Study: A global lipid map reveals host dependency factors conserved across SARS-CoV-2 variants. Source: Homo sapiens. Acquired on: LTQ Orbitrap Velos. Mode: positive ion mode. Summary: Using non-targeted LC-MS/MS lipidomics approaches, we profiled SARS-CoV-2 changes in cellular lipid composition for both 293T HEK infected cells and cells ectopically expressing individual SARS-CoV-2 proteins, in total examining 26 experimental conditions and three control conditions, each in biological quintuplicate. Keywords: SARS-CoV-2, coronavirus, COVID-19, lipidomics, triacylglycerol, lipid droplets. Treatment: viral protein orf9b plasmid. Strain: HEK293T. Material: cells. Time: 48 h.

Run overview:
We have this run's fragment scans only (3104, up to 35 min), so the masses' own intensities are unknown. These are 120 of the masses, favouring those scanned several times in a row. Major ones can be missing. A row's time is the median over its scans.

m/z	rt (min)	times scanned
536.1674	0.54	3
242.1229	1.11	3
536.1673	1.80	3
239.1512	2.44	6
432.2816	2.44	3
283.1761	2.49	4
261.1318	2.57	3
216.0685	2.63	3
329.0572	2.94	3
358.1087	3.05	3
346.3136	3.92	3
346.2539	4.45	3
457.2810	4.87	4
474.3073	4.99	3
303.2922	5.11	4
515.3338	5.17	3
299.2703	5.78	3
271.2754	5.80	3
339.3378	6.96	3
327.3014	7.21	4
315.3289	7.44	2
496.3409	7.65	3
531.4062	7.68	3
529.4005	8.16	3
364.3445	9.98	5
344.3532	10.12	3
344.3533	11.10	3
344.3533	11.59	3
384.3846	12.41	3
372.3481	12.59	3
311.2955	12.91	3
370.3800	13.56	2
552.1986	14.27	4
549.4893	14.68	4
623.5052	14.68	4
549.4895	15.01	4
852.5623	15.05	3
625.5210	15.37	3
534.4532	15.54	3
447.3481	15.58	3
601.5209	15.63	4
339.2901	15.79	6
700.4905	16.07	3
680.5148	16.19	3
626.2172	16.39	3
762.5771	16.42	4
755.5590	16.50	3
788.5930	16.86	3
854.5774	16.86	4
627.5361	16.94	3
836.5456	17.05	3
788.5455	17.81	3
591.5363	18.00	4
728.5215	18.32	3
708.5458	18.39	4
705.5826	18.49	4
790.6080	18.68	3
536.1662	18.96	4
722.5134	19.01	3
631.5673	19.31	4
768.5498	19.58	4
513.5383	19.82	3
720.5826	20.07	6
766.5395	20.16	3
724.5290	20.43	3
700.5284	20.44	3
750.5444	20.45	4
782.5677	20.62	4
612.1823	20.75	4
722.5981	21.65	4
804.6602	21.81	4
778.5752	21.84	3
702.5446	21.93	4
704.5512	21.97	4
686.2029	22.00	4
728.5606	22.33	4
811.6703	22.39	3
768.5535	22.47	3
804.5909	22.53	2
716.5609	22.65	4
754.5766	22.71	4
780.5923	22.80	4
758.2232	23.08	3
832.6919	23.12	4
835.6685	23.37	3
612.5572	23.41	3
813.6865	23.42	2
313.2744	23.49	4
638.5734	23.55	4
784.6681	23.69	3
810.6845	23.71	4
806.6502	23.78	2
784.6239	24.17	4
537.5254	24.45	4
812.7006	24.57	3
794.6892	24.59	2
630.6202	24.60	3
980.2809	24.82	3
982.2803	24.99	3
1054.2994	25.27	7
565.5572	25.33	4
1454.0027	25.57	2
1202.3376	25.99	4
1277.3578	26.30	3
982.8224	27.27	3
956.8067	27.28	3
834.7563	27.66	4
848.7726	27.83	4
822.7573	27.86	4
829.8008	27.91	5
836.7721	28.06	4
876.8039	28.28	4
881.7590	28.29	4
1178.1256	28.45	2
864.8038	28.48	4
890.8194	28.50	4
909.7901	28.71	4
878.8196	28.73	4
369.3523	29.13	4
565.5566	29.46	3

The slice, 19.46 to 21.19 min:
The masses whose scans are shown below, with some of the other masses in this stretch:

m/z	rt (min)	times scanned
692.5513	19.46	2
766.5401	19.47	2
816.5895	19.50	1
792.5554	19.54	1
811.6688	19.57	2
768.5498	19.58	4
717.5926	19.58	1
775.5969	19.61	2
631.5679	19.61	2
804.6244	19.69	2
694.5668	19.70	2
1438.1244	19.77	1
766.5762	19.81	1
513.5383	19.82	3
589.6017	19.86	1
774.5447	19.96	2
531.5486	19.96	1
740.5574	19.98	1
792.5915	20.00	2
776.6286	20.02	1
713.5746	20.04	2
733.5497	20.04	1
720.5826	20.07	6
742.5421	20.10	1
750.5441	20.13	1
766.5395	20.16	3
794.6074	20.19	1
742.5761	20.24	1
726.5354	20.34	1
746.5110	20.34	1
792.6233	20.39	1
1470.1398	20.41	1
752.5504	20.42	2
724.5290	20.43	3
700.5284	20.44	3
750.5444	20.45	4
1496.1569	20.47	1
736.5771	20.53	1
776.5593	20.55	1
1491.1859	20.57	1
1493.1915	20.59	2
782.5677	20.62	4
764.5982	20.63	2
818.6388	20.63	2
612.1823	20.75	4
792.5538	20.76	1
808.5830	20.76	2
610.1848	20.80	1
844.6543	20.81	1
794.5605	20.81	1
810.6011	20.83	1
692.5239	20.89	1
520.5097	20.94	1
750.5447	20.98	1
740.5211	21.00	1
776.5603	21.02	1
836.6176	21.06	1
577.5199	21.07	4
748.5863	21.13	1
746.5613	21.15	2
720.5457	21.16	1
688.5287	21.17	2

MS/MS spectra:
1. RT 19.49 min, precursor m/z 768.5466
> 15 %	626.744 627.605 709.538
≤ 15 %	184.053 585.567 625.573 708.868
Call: The ion is C43H77NO8P+. The selected precursor is its M+2 isotope peak.

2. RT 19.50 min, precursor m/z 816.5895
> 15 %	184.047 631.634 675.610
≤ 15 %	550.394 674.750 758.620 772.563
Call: Ion formula probably C48H83NO7P+. This scan alone may not settle the call.

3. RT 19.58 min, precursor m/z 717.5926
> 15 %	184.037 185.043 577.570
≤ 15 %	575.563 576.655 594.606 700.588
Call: C40H82N2O6P+; most likely C40H81N2O6P as [M+H]+. No structure assigned. This scan alone may not settle the call. Confidence 0.76.
Assigned peaks:
- 184.037 C4H11NO5P+
- 577.570 C37H73N2O2+

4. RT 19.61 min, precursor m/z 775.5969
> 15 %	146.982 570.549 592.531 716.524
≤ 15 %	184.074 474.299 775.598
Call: The ion is C42H84N2O8P+. Confidence 0.90. Likely class: Glycerophospholipids. This scan alone may not settle the call.
Assigned peaks:
- 474.299 C24H45NO6P+
- 592.531 C37H70NO4+
- 716.524 C39H75NO8P+ (loss of C3H9N)
- 775.598 C42H84N2O8P+ precursor

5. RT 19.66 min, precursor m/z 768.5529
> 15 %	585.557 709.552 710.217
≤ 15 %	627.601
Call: Ion formula probably C41H80NNaO8P+. This scan alone may not settle the call. Confidence 0.72.
Assigned peaks:
- 709.552 C40H79NaO6P+ (loss of CHNO2)

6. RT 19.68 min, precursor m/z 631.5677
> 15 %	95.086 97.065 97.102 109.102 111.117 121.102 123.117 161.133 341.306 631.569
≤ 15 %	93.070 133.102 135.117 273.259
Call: C41H75O4+; most likely C41H76O5 as [M+H-H2O]+. No structure assigned. Confidence 0.91. Likely class: Glycerolipids.
Assigned peaks:
- 93.070 C7H9+
- 95.086 C7H11+
- 97.065 C6H9O+
- 97.102 C7H13+
- 109.102 C8H13+
- 111.117 C8H15+
- 121.102 C9H13+
- 123.117 C9H15+
- 133.102 C10H13+
- 135.117 C10H15+
- 161.133 C12H17+
- 273.259 C20H33+
- 341.306 C21H41O3+
- 631.569 C41H75O4+ precursor

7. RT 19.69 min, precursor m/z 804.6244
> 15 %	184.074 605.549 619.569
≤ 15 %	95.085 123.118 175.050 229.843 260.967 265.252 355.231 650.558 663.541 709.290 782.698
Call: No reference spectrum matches. No formula scored well. Fragments with one fitting formula: 95.085 C7H11+.

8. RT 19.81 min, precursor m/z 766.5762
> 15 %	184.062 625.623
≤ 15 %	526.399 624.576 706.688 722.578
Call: Ion formula probably C44H81NO7P+. This scan alone may not settle the call.

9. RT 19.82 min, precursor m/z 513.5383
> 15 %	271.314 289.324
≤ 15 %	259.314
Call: Likely inorganic or metal-containing ion. This scan alone may not settle the call. Confidence 0.78.

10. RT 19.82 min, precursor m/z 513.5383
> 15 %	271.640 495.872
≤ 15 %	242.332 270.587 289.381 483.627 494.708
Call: Likely inorganic or metal-containing ion. This scan alone may not settle the call. Confidence 0.78.

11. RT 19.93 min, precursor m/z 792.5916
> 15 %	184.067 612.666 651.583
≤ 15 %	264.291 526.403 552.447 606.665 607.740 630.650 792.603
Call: Ion formula probably C46H83NO7P+. Much of the strong signal is not assigned to this ion.

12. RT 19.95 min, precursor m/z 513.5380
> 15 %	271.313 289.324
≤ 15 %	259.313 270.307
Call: Likely inorganic or metal-containing ion. This scan alone may not settle the call. Confidence 0.78.

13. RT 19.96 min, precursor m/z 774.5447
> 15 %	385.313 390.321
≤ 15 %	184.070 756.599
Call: Ion formula probably C45H77NO7P+. This scan alone may not settle the call.

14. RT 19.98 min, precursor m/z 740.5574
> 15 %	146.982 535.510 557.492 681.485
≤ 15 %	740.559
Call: A weak lead: PC O-32:1, C40H80NO7P, [M+Na]+. Confidence 0.55.
Assigned peaks:
- 146.982 C2H5NaO4P+
- 535.510 C35H67O3+
- 557.492 C35H66NaO3+
- 681.485 C37H71NaO7P+ (loss of C3H9N)
- 740.559 C40H80NNaO7P+ precursor

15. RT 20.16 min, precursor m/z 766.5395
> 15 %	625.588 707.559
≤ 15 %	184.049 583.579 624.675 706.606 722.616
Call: The ion is C43H77NO8P+. This scan alone may not settle the call. Much of the strong signal is not assigned to this ion.

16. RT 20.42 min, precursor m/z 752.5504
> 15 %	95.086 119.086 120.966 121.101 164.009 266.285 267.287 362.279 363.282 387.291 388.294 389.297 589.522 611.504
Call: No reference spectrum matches. No formula scored well. Fragments with one fitting formula: 121.101 C9H13+, 119.086 C9H11+, 95.086 C7H11+.

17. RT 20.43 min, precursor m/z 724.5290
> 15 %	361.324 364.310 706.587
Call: The ion is C41H75NO7P+. This scan alone may not settle the call.

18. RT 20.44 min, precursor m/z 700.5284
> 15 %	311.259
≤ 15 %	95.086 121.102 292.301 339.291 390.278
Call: Likely the lipid PE O-34:3 (C39H74NO7P, [M+H]+). Confidence 0.89.
Assigned peaks:
- 292.301 C20H38N+
- 311.259 C19H35O3+
- 339.291 C21H39O3+
- 390.278 C20H41NO4P+

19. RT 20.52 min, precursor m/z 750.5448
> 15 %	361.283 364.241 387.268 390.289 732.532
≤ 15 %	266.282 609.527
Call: The ion is C43H77NO7P+. Confidence 0.95. Likely class: Glycerophospholipids. This scan alone may not settle the call.
Assigned peaks:
- 387.268 C21H40O4P+

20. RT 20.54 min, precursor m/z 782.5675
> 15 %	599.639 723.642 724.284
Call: The ion is C42H82NNaO8P+. This scan alone may not settle the call. Much of the strong signal is not assigned to this ion.

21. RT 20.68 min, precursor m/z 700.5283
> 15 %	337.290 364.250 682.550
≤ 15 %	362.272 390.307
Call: A weak lead: PE 34:1, C39H76NO8P, [M+H-H2O]+. This scan alone may not settle the call. Confidence 0.68.
Assigned peaks:
- 337.290 C25H37+
- 364.250 C21H34NO4+

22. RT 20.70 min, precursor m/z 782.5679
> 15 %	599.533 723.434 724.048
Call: The ion is C42H82NNaO8P+. This scan alone may not settle the call. Much of the strong signal is not assigned to this ion.

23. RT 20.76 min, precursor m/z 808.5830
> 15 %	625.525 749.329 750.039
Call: Ion formula probably C44H84NNaO8P+. This scan alone may not settle the call. Much of the strong signal is not assigned to this ion.

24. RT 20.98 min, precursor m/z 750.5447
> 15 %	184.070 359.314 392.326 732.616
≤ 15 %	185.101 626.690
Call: Ion formula probably C43H77NO7P+. This scan alone may not settle the call.

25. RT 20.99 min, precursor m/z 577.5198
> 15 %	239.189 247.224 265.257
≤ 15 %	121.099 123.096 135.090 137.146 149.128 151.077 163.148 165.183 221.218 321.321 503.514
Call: Ion formula probably C37H69O4+. This scan alone may not settle the call. Much of the strong signal is not assigned to this ion.

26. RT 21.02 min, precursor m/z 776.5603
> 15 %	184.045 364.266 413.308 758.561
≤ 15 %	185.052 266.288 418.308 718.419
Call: Ion formula probably C45H79NO7P+. This scan alone may not settle the call.

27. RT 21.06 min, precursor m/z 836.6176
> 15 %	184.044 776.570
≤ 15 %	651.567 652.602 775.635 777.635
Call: Ion formula probably C48H87NO8P+. This scan alone may not settle the call. Confidence 0.72.

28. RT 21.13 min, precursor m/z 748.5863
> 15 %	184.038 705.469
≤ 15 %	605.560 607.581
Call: Ion formula probably C41H83NO8P+. Confidence 0.69.
Assigned peaks:
- 184.038 C4H11NO5P+

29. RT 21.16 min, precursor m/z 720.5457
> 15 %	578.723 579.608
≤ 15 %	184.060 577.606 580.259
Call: Ion formula probably C39H77NO8P+. The selected precursor is its M+2 isotope peak.

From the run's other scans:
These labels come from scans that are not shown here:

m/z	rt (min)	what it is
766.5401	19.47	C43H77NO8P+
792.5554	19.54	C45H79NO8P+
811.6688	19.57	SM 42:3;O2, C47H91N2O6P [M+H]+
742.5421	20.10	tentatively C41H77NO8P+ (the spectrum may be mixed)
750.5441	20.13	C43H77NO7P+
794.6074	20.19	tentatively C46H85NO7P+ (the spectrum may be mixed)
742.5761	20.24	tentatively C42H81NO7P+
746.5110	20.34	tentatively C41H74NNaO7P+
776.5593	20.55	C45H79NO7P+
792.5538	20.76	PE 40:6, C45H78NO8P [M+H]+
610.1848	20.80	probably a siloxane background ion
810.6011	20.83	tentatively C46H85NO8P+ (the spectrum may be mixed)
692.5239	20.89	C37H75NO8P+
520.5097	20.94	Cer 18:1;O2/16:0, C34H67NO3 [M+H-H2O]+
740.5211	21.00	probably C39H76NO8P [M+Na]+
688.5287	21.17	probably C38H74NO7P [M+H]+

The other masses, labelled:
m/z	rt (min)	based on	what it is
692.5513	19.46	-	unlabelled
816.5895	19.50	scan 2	tentatively C48H83NO7P+
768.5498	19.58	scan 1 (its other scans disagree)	perhaps an isotope peak of C43H77NO8P+
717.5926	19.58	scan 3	probably C40H81N2O6P [M+H]+
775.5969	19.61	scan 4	probably C42H84N2O8P+
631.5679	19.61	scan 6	probably C41H76O5 [M+H-H2O]+
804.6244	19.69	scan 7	unlabelled
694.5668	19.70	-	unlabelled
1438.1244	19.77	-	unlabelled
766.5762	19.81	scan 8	tentatively C44H81NO7P+
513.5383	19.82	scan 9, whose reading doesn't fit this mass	unlabelled
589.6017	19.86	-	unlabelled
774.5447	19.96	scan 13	tentatively C45H77NO7P+
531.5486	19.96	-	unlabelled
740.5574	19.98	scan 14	tentatively PC O-32:1, C40H80NO7P [M+Na]+
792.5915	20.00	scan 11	tentatively C46H83NO7P+ (the spectrum may be mixed)
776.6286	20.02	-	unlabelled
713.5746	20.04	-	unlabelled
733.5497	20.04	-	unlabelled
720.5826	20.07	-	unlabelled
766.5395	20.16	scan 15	probably C43H77NO8P+ (the spectrum may be mixed)
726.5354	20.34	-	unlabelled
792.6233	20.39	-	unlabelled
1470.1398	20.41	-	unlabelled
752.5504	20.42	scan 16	unlabelled
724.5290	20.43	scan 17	probably C41H75NO7P+
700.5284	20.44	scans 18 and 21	likely PE O-34:3, C39H74NO7P [M+H]+
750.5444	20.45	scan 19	probably C43H77NO7P+
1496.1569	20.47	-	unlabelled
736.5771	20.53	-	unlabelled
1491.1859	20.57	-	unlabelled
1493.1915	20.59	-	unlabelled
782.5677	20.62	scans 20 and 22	probably C42H82NNaO8P+ (the spectrum may be mixed)
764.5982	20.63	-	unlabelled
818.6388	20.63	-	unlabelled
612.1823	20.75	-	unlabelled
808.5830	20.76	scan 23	tentatively C44H84NNaO8P+ (the spectrum may be mixed)
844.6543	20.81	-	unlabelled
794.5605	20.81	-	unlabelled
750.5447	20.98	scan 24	tentatively C43H77NO7P+
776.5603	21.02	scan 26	tentatively C45H79NO7P+
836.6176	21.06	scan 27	tentatively C48H87NO8P+
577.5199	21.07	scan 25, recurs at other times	tentatively C37H69O4+ (the spectrum may be mixed) (perhaps background, or a peak's tail)
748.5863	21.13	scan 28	tentatively C41H83NO8P+
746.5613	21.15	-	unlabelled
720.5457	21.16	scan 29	perhaps an isotope peak of C39H77NO8P+